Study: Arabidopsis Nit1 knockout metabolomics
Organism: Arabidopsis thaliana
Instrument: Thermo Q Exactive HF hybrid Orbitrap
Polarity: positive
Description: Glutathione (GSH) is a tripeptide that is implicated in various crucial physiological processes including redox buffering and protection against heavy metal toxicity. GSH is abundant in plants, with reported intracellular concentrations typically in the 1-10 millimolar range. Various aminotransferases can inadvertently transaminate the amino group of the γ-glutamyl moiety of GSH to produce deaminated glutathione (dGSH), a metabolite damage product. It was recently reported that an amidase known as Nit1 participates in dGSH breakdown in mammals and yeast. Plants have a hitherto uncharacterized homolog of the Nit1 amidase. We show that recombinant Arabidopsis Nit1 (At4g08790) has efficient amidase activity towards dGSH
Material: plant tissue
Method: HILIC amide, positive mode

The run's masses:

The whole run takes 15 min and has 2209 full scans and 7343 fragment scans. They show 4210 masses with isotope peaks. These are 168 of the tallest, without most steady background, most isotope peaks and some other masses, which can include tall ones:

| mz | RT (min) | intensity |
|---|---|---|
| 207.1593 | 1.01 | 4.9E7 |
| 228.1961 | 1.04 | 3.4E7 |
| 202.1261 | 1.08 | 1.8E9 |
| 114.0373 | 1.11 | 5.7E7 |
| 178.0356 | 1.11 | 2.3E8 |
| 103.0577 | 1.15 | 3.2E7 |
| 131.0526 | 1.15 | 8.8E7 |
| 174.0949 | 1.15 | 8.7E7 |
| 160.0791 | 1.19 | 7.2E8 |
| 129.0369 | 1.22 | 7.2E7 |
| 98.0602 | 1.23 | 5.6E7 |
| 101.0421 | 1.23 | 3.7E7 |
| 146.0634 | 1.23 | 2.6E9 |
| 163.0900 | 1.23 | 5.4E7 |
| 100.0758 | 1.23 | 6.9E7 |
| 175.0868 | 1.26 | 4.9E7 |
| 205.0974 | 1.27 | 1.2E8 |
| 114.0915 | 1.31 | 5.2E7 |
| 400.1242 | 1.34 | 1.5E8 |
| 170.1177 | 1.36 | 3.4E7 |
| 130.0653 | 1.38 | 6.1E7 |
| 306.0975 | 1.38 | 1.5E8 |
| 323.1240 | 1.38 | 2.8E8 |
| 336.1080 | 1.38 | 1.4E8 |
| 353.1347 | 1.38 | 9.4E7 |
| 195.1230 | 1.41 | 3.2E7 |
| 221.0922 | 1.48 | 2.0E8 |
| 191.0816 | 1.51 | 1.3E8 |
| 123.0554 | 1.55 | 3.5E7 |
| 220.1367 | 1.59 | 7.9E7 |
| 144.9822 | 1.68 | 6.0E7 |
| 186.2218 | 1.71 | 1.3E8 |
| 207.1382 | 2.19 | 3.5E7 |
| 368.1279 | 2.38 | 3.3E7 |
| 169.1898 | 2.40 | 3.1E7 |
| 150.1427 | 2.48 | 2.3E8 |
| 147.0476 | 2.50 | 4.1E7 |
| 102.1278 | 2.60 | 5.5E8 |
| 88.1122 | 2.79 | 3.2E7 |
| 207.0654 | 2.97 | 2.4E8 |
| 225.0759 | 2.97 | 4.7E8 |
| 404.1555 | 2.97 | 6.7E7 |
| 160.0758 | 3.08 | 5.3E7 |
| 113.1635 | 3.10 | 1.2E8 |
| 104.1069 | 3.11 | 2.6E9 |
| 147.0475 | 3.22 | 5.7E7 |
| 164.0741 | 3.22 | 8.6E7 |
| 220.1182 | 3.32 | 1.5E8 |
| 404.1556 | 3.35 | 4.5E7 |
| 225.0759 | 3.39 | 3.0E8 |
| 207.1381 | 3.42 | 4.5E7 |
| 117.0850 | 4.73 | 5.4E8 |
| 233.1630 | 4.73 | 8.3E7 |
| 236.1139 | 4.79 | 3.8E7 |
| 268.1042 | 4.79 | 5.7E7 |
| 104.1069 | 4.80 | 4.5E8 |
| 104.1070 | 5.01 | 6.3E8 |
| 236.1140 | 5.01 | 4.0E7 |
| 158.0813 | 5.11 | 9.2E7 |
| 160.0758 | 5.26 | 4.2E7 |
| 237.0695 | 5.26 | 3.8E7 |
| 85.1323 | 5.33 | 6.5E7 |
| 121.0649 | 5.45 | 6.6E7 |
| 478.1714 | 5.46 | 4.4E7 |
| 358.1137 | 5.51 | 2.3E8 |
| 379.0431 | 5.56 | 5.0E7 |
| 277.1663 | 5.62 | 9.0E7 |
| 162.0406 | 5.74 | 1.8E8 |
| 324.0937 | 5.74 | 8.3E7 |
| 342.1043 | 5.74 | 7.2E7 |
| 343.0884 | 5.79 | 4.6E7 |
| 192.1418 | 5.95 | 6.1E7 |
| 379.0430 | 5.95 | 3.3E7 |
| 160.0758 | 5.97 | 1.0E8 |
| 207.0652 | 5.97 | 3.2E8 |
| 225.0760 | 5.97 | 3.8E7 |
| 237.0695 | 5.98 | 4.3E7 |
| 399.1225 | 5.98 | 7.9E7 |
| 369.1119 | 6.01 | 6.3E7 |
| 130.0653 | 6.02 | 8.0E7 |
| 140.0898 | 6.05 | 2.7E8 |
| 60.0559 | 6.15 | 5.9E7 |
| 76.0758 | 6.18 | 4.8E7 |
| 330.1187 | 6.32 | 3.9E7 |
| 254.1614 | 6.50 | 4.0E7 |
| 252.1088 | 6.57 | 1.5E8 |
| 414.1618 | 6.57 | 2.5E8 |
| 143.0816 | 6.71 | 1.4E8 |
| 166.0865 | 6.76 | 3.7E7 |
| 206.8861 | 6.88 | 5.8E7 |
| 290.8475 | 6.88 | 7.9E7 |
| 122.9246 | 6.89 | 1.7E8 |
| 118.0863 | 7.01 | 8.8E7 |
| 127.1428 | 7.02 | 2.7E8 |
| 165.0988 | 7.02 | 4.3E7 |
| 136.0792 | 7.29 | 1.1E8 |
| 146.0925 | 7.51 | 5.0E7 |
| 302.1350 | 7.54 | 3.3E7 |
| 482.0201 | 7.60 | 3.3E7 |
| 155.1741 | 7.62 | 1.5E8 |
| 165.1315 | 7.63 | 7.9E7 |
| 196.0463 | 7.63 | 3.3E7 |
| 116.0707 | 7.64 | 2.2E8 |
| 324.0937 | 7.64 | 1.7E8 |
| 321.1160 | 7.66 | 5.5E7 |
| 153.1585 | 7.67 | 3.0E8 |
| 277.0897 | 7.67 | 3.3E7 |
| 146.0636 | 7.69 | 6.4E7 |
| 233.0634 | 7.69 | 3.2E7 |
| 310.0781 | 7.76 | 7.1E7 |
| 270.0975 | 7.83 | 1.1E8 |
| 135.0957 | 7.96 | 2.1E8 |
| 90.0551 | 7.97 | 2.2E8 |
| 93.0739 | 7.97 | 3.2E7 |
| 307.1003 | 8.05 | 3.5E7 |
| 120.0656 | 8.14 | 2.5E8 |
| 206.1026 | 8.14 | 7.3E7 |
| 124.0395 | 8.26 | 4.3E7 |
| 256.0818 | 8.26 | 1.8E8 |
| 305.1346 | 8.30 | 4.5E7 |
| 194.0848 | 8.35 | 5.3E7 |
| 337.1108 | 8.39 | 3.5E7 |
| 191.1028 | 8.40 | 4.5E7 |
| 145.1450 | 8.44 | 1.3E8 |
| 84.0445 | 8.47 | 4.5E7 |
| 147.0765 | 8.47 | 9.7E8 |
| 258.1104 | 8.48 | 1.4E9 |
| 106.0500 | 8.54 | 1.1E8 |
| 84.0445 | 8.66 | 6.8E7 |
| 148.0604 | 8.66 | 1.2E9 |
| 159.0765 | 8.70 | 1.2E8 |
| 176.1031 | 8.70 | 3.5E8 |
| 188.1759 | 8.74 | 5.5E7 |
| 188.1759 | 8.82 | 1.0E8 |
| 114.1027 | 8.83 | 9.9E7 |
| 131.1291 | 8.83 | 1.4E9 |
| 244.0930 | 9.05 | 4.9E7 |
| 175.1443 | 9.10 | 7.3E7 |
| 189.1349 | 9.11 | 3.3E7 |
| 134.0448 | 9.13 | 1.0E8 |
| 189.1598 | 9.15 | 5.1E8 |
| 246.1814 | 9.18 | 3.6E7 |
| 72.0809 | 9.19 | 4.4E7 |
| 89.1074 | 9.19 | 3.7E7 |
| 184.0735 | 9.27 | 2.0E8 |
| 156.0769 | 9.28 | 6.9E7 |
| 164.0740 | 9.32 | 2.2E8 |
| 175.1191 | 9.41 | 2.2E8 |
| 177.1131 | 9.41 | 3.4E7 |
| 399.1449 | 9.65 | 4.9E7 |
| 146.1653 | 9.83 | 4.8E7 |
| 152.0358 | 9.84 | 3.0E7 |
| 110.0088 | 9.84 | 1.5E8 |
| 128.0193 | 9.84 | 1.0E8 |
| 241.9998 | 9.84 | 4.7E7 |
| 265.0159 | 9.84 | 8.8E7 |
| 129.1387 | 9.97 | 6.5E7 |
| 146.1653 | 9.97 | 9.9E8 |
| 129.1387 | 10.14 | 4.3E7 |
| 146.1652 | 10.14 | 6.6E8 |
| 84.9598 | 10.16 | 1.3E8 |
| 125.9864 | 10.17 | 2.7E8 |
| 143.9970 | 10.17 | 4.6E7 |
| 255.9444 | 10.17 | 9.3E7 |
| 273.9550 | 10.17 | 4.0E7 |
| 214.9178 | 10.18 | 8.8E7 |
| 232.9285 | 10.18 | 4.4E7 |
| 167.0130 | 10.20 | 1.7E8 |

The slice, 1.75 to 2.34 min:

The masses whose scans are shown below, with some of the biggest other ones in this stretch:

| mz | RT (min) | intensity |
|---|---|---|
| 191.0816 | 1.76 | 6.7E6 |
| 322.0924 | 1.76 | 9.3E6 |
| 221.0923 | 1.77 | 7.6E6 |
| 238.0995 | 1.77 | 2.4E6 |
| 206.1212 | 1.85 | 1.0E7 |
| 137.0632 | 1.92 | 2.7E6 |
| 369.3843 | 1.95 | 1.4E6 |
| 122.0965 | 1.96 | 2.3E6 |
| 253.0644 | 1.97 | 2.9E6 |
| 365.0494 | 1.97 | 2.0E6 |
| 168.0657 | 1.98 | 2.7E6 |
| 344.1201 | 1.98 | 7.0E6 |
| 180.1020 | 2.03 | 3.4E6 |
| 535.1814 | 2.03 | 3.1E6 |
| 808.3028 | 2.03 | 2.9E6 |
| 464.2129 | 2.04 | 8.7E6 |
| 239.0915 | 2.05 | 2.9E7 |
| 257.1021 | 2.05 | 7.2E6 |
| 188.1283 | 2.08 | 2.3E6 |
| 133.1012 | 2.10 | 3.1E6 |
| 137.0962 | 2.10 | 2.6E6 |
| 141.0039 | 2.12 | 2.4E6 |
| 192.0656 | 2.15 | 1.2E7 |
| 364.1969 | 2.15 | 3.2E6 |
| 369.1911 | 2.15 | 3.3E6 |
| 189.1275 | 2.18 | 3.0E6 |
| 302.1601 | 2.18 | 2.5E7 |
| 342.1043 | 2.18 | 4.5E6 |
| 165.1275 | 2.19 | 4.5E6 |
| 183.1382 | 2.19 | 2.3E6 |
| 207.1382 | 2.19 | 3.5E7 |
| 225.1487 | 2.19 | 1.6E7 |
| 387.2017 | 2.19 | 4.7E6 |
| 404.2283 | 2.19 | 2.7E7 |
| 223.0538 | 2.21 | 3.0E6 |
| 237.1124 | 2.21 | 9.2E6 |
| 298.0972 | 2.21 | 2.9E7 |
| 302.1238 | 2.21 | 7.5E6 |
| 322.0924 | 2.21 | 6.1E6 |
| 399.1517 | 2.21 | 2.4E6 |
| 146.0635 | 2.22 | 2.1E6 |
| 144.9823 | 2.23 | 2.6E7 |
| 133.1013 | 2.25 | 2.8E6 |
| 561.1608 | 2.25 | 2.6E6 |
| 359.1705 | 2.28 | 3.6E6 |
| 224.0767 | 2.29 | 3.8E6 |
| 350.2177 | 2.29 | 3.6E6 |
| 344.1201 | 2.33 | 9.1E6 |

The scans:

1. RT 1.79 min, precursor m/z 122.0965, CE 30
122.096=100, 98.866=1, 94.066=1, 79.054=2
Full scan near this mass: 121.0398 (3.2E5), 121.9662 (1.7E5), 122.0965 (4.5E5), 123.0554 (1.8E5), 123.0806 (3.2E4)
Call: The ion is C8H12N+. (p = 0.99).
Annotated peaks: 79.054: C6H7+ (C2H5N lost) | 94.066: C6H8N+ (C2H4 lost) | 122.096: C8H12N+ precursor

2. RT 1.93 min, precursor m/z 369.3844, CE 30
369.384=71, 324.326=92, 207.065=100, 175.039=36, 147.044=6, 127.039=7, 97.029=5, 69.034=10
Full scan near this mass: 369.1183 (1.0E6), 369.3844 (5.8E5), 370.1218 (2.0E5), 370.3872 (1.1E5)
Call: The ion is C23H49N2O+. The spectrum may be mixed.

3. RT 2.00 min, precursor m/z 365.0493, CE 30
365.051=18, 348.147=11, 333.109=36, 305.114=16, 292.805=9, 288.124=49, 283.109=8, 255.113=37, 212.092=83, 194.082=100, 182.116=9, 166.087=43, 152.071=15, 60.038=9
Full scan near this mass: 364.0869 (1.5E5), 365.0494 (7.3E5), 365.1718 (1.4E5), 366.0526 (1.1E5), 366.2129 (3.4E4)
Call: Tentative composition C12H22KO6S2+. This ion alone may not settle the call. Some main peaks are unassigned, so the spectrum may be mixed.

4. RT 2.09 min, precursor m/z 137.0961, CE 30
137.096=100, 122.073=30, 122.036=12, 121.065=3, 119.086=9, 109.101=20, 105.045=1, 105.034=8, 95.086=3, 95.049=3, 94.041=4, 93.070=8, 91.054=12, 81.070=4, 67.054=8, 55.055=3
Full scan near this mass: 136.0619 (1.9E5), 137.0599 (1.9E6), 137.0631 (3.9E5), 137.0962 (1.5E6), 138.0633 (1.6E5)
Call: Likely formula C9H12O ([M+H]+, ion C9H13O+). (p = 0.87) The spectrum may be mixed.
Annotated peaks: 55.055: C4H7+ (C5H6O lost) | 67.054: C5H7+ (C4H6O lost) | 81.070: C6H9+ (C3H4O lost) | 91.054: C7H7+ (C2H6O lost) | 93.070: C7H9+ (C2H4O lost) | 94.041: C6H6O+• | 95.049: C6H7O+ (C3H6 lost) | 95.086: C7H11+ (C2H2O lost) | 109.101: C8H13+ (CO lost) | 119.086: C9H11+ (H2O lost) | 121.065: C8H9O+ (CH4 lost) | 122.073: C8H10O+• | 137.096: C9H13O+ precursor
Ranked candidates for C9H12O [M+H]+: 0.11 2,4,4-trimethylcyclohexa-2,5-dien-1-one, CC1=CC(C)(C)C=CC1=O | 0.11 2,3,6-Trimethylphenol, Cc1ccc(C)c(O)c1C | 0.09 2,3,5-trimethylphenol, Cc1cc(C)c(C)c(O)c1 | 0.06 2,3,4-trimethylcyclohexa-2,5-dien-1-one, CC1=C(C)C(C)C=CC1=O | 0.06 3,4,5-trimethylphenol, Cc1cc(O)cc(C)c1C | 0.57 not listed

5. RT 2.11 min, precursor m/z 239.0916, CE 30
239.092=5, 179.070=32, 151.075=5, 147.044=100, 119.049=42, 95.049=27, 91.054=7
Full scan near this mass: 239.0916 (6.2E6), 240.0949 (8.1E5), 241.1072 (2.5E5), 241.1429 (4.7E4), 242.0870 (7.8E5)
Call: The ion is C12H15O5+. (p = 1.00).
Annotated peaks: 91.054: C7H7+ | 95.049: C6H7O+ | 119.049: C8H7O+ | 147.044: C9H7O2+ (C3H8O3 lost) | 151.075: C9H11O2+ (C3H4O3 lost) | 179.070: C10H11O3+ (C2H4O2 lost) | 239.092: C12H15O5+ precursor

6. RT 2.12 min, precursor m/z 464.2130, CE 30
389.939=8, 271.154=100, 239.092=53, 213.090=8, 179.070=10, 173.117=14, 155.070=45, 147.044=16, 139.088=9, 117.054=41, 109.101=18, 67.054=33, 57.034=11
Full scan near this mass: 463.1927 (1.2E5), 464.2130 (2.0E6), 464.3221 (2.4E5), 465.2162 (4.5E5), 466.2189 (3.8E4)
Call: Tentative composition C20H34NO11+. (p = 0.66).
Annotated peaks: 57.034: C3H5O+ | 67.054: C5H7+ | 109.101: C8H13+ | 117.054: C5H9O3+ | 147.044: C9H7O2+ | 155.070: C8H11O3+ | 173.117: C9H17O3+ | 179.070: C10H11O3+ | 239.092: C12H15O5+ | 271.154: C14H23O5+

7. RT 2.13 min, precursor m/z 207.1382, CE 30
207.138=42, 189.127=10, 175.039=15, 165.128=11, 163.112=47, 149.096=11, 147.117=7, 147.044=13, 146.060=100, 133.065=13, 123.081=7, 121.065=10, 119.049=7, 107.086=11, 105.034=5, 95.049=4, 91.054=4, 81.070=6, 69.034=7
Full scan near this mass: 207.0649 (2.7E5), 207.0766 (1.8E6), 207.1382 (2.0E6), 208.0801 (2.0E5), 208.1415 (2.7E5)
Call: The ion is C13H19O2+. The spectrum may be mixed.

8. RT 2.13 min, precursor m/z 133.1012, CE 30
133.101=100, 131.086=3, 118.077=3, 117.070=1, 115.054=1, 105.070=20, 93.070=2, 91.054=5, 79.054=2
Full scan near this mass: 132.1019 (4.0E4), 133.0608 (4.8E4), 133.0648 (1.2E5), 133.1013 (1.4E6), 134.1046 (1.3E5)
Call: The ion is C10H13+. (p = 1.00).
Annotated peaks: 79.054: C6H7+ (C4H6 lost) | 91.054: C7H7+ (C3H6 lost) | 93.070: C7H9+ (C3H4 lost) | 105.070: C8H9+ (C2H4 lost) | 117.070: C9H9+ (CH4 lost) | 118.077: C9H10+• | 133.101: C10H13+ precursor

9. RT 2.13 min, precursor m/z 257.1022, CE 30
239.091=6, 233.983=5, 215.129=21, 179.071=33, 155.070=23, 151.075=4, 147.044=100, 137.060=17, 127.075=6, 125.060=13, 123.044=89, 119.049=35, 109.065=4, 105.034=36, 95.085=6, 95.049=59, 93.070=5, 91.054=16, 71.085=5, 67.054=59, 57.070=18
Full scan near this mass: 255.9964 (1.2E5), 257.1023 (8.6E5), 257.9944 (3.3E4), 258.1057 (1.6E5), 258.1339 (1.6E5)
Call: The ion is C12H17O6+. (p = 1.00).
Annotated peaks: 57.070: C4H9+ | 67.054: C5H7+ | 71.085: C5H11+ | 91.054: C7H7+ | 93.070: C7H9+ | 95.049: C6H7O+ | 95.085: C7H11+ | 105.034: C7H5O+ | 109.065: C7H9O+ | 119.049: C8H7O+ | 123.044: C7H7O2+ | 125.060: C7H9O2+ | 127.075: C7H11O2+ | 137.060: C8H9O2+ | 147.044: C9H7O2+ | 151.075: C9H11O2+ | 155.070: C8H11O3+ | 179.071: C10H11O3+ (C2H6O3 lost) | 239.091: C12H15O5+ (H2O lost)
Ranked candidates for C12H16O6 [M+H]+: 0.14 C=C(OC1CC(C(=O)OC)=CCC1O)C(=O)OC | 0.09 COC(=O)C1=CC2OC(C)(C(=O)OC)OC2CC1 | 0.77 not listed

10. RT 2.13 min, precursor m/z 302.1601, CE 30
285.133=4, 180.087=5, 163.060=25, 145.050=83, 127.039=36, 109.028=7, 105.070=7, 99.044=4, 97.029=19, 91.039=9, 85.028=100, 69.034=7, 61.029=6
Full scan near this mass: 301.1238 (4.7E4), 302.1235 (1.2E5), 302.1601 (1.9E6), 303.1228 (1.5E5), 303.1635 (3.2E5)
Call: Putatively Phenylethyl 2-Glucoside (C14H20O6, [M+NH4]+): O(CCc1ccccc1)C1OC(CO)C(O)C(O)C1O Stereochemistry is not determined. Belongs to Organooxygen compounds.
Annotated peaks: 61.029: C2H5O2+ | 69.034: C4H5O+ | 85.028: C4H5O2+ | 91.039: C3H7O3+ | 97.029: C5H5O2+ | 99.044: C5H7O2+ | 105.070: C8H9+ | 109.028: C6H5O2+ | 127.039: C6H7O3+ | 145.050: C6H9O4+ | 163.060: C6H11O5+ | 180.087: C6H14NO5+ | 285.133: C14H21O6+ (NH3 lost)

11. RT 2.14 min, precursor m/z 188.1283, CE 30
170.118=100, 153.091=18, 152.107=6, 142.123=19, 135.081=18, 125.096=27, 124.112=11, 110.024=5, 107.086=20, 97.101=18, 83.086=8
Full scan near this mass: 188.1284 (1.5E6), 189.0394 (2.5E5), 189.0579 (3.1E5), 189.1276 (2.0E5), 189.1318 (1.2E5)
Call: Likely formula C9H17NO3 ([M+H]+, ion C9H18NO3+). (p = 0.98). Likely class: Fatty Acyls.
Annotated peaks: 83.086: C6H11+ | 97.101: C7H13+ (C2H5NO3 lost) | 107.086: C8H11+ | 124.112: C8H14N+ (CH2O2 + H2O lost) | 125.096: C8H13O+ (CH5NO2 lost) | 135.081: C9H11O+ (2 H2O + NH3 lost) | 142.123: C8H16NO+ (CH2O2 lost) | 152.107: C9H14NO+ (2 H2O lost) | 153.091: C9H13O2+ (H2O + NH3 lost) | 170.118: C9H16NO2+ (H2O lost)
Ranked candidates for C9H17NO3 [M+H]+: 0.35 9-amino-9-oxononanoic acid, NC(=O)CCCCCCCC(=O)O | 0.07 8-amino-7-oxononanoic acid, CC(N)C(=O)CCCCCC(=O)O | 0.05 8-amino-2-methyl-8-oxooctanoic acid, CC(CCCCCC(N)=O)C(=O)O | 0.53 not listed

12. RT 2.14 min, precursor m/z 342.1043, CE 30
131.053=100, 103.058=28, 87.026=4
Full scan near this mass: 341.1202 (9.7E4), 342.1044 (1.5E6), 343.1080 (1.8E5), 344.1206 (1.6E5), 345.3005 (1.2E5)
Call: C12H24NO6S2+ fits the precursor's mass; [M+H]+ of C12H23NO6S2. Structure not assigned.
Annotated peaks: 87.026: C4H7S+ | 103.058: C5H11S+ | 131.053: C6H11OS+

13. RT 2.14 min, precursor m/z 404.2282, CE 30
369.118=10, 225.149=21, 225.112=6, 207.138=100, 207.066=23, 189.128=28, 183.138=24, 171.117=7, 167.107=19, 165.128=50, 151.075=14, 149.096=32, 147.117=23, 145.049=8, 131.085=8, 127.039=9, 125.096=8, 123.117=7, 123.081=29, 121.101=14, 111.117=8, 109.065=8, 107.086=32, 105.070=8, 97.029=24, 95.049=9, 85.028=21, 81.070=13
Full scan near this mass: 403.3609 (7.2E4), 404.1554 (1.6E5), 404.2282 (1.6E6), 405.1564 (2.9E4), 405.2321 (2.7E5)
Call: Likely formula C19H30O8 ([M+NH4]+, ion C19H34NO8+). (p = 0.99).
Annotated peaks: 81.070: C6H9+ | 85.028: C4H5O2+ | 95.049: C6H7O+ | 97.029: C5H5O2+ | 105.070: C8H9+ | 107.086: C8H11+ | 109.065: C7H9O+ | 111.117: C8H15+ | 121.101: C9H13+ | 123.081: C8H11O+ | 123.117: C9H15+ | 125.096: C8H13O+ | 127.039: C6H7O3+ | 131.085: C10H11+ | 145.049: C6H9O4+ | 147.117: C11H15+ | 149.096: C10H13O+ | 151.075: C9H11O2+ | 165.128: C11H17O+ | 167.107: C10H15O2+ | 171.117: C13H15+ | 183.138: C11H19O2+ | 189.128: C13H17O+ | 207.066: C11H11O4+ | 207.138: C13H19O2+ | 225.112: C12H17O4+ | 225.149: C13H21O3+

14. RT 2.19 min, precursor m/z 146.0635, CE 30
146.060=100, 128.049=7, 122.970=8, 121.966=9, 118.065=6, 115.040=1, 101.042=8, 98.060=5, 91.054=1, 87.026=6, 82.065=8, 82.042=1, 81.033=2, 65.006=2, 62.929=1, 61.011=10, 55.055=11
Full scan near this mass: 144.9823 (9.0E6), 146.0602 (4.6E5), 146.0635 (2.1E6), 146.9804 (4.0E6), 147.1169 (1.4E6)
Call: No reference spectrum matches. No formula scored well. Neutral losses: CH3NO to 101.042, CH4S to 98.060. Low-mass fragments fit 98.060 C5H8NO+, 82.065 C5H8N+, 55.055 C4H7+.

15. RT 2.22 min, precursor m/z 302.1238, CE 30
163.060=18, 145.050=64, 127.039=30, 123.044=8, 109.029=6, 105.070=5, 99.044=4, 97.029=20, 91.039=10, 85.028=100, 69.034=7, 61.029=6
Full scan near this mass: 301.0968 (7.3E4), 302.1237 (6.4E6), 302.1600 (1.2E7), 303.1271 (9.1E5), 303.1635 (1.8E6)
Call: Likely Benzoyl-beta-D-glucoside, O=C(OC1OC(CO)C(O)C(O)C1O)c1ccccc1 or a close isomer (C13H16O7, [M+NH4]+). (p = 0.70) Likely class: Organooxygen compounds. The spectrum may be mixed.
Annotated peaks: 61.029: C2H5O2+ | 69.034: C4H5O+ | 85.028: C4H5O2+ | 91.039: C3H7O3+ | 97.029: C5H5O2+ | 99.044: C5H7O2+ | 105.070: C8H9+ | 109.029: C6H5O2+ | 123.044: C7H7O2+ | 127.039: C6H7O3+ | 145.050: C6H9O4+ | 163.060: C6H11O5+

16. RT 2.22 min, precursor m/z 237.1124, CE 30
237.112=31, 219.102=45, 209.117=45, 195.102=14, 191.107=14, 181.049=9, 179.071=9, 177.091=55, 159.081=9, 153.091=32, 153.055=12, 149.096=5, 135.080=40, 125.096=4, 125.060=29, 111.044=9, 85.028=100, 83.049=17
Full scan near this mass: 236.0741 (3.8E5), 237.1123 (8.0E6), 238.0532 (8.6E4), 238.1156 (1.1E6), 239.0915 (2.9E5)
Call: Likely formula C13H16O4 ([M+H]+, ion C13H17O4+). (p = 0.81).
Annotated peaks: 83.049: C5H7O+ | 85.028: C4H5O2+ | 111.044: C6H7O2+ | 125.060: C7H9O2+ | 125.096: C8H13O+ | 135.080: C9H11O+ | 149.096: C10H13O+ (C3H4O3 lost) | 153.055: C8H9O3+ (C5H8O lost) | 153.091: C9H13O2+ (C4H4O2 lost) | 159.081: C11H11O+ (C2H6O3 lost) | 177.091: C11H13O2+ (C2H4O2 lost) | 179.071: C10H11O3+ (C3H6O lost) | 181.049: C9H9O4+ (C4H8 lost) | 191.107: C12H15O2+ (CH2O2 lost) | 195.102: C11H15O3+ (C2H2O lost) | 209.117: C12H17O3+ (CO lost) | 219.102: C13H15O3+ (H2O lost) | 237.112: C13H17O4+ precursor
Ranked candidates for C13H16O4 [M+H]+: 0.08 CC1(C)CC(=O)C2=C(C1)OC1OC(=O)CC21C | 0.05 CC1(C)CC(=O)C2=C(C1)OC1(C)OC(=O)CC21 | 0.87 not listed

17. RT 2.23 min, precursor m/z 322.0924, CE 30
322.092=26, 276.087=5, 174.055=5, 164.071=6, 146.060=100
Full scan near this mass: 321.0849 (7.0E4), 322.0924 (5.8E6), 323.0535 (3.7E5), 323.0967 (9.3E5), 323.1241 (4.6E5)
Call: The ion is C15H16NO7+. (p = 1.00).
Annotated peaks: 146.060: C9H8NO+ | 164.071: C9H10NO2+ | 174.055: C10H8NO2+ | 276.087: C14H14NO5+ (CH2O2 lost) | 322.092: C15H16NO7+ precursor
Ranked candidates: 0.08 O=C1OC2C(O)COC2(O)C1(O)Cc1c[nH]c2cccc(O)c12 as [M+H]+ (in silico) | 0.03 O=C(OC1=C(CO)N=C2C=CC=CC21)C1OC(O)(CO)C(O)C1O as [M+H-H2O]+ | 0.89 not listed

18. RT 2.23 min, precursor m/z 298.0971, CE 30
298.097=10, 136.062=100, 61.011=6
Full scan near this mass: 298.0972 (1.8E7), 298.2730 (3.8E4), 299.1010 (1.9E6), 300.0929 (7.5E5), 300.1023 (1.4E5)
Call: C11H15N5O3S, seen as [M+H]+. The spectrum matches 5'-methylthioadenosine, C1(n2cnc3c(N)ncnc32)OC(CSC)C(O)C1O (MSI level 2). Regioisomers cannot be ruled out by MS2.
Annotated peaks: 61.011: C2H5S+ | 136.062: C5H6N5+ protonated adenine | 298.097: C11H16N5O3S+ precursor

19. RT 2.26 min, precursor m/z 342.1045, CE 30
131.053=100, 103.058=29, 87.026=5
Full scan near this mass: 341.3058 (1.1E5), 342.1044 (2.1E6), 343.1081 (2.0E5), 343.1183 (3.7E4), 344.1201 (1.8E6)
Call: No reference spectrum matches. Formula candidates: C12H24NO6S2+ 0.57. If right, neutral C12H23NO6S2, [M+H]+. Assuming C12H24NO6S2+: assigned ions: 131.053 C6H11OS+, 103.058 C5H11S+, 87.026 C4H7S+.

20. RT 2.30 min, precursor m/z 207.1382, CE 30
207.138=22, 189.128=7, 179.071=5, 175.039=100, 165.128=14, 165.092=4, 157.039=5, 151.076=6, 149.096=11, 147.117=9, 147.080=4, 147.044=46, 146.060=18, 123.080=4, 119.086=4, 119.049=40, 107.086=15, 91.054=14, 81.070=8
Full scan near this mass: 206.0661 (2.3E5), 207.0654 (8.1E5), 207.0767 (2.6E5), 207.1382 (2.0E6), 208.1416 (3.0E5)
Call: Appears at about the same time as scan 13, whose fragments include this mass, so it may be a piece formed before the scan. Going by this scan only: The ion is C13H19O2+. Possibly formed in the source. Some main peaks are unassigned, so the spectrum may be mixed.

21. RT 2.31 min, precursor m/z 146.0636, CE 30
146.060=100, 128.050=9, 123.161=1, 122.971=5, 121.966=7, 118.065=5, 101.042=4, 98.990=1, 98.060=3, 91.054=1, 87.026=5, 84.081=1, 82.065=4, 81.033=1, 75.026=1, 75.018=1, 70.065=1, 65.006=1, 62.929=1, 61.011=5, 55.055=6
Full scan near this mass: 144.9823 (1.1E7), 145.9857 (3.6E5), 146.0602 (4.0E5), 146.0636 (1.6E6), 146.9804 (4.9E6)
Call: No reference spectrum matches. No formula scored well. Neutral losses: CH3NO to 101.042, CH4S to 98.060. Low-mass fragments fit 98.060 C5H8NO+, 84.081 C5H10N+, 82.065 C5H8N+, 55.055 C4H7+.

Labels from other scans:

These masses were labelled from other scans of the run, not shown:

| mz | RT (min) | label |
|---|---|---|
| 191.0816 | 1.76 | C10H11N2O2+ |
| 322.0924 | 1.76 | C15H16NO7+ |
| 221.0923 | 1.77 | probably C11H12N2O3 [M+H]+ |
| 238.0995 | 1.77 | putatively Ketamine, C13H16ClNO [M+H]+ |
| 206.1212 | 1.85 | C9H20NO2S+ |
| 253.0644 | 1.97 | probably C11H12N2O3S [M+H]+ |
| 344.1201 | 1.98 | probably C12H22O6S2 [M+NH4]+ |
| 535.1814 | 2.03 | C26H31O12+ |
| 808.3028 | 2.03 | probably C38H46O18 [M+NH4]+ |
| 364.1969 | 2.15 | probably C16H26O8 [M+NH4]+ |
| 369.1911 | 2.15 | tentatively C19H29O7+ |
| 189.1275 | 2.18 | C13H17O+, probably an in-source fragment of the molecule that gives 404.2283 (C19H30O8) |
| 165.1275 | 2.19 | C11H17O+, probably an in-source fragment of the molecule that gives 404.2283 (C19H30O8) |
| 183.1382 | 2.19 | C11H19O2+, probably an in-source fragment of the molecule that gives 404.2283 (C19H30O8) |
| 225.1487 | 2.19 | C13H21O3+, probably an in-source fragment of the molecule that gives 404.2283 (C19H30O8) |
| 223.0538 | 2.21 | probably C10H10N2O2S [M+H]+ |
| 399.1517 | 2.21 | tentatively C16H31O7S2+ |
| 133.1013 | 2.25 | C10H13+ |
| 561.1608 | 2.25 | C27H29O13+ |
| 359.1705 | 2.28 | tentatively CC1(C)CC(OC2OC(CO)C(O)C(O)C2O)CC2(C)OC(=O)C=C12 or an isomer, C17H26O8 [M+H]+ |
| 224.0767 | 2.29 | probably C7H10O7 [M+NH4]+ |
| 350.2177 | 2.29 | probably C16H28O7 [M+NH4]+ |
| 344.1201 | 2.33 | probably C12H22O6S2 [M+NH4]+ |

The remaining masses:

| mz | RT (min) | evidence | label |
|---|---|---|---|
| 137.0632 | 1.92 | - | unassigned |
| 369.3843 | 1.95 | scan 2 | probably C23H49N2O+ (the spectrum may be mixed) |
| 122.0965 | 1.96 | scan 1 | C8H12N+ |
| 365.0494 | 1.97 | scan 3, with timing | probably [M+K]+ of the molecule that gives 344.1201 (C12H22O6S2) |
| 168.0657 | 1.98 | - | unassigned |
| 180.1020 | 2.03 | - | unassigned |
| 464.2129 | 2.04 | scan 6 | tentatively C20H34NO11+ |
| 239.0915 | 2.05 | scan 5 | C12H15O5+ |
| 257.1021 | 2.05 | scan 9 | C12H17O6+ |
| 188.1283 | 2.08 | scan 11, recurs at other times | probably C9H17NO3 [M+H]+ (perhaps background, or a peak's tail) |
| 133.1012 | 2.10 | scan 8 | C10H13+ |
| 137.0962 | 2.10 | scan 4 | probably C9H12O [M+H]+ (the spectrum may be mixed) |
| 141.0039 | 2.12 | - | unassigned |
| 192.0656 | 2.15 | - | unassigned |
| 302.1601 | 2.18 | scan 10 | putatively Phenylethyl 2-Glucoside or an isomer, C14H20O6 [M+NH4]+ |
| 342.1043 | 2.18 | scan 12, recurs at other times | probably C12H23NO6S2 [M+H]+ (perhaps background, or a peak's tail) |
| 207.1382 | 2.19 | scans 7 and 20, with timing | C13H19O2+, probably an in-source fragment of the molecule that gives 404.2283 (C19H30O8) |
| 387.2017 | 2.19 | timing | probably [M+H]+ of the molecule that gives 404.2283 (C19H30O8) |
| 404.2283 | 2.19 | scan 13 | probably C19H30O8 [M+NH4]+ |
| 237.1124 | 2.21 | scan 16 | probably C13H16O4 [M+H]+ |
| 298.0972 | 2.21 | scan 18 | putatively 5'-methylthioadenosine, C11H15N5O3S [M+H]+ |
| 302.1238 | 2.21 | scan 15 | likely Benzoyl-beta-D-glucoside or an isomer, C13H16O7 [M+NH4]+ (the spectrum may be mixed) |
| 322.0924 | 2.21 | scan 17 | C15H16NO7+ |
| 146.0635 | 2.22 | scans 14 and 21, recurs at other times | unassigned (perhaps background, or a peak's tail) |
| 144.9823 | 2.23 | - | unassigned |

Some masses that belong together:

- At 1.98 min, 2 masses probably come from one molecule, C12H22O6S2: 344.1201 [M+NH4]+ and 365.0494 [M+K]+.
- At 2.19 min, 7 masses probably come from one molecule, C19H30O8: 404.2283 [M+NH4]+, 387.2017 [M+H]+, 165.1275 fragment, 183.1382 fragment, 189.1275 fragment, 207.1382 fragment and 225.1487 fragment.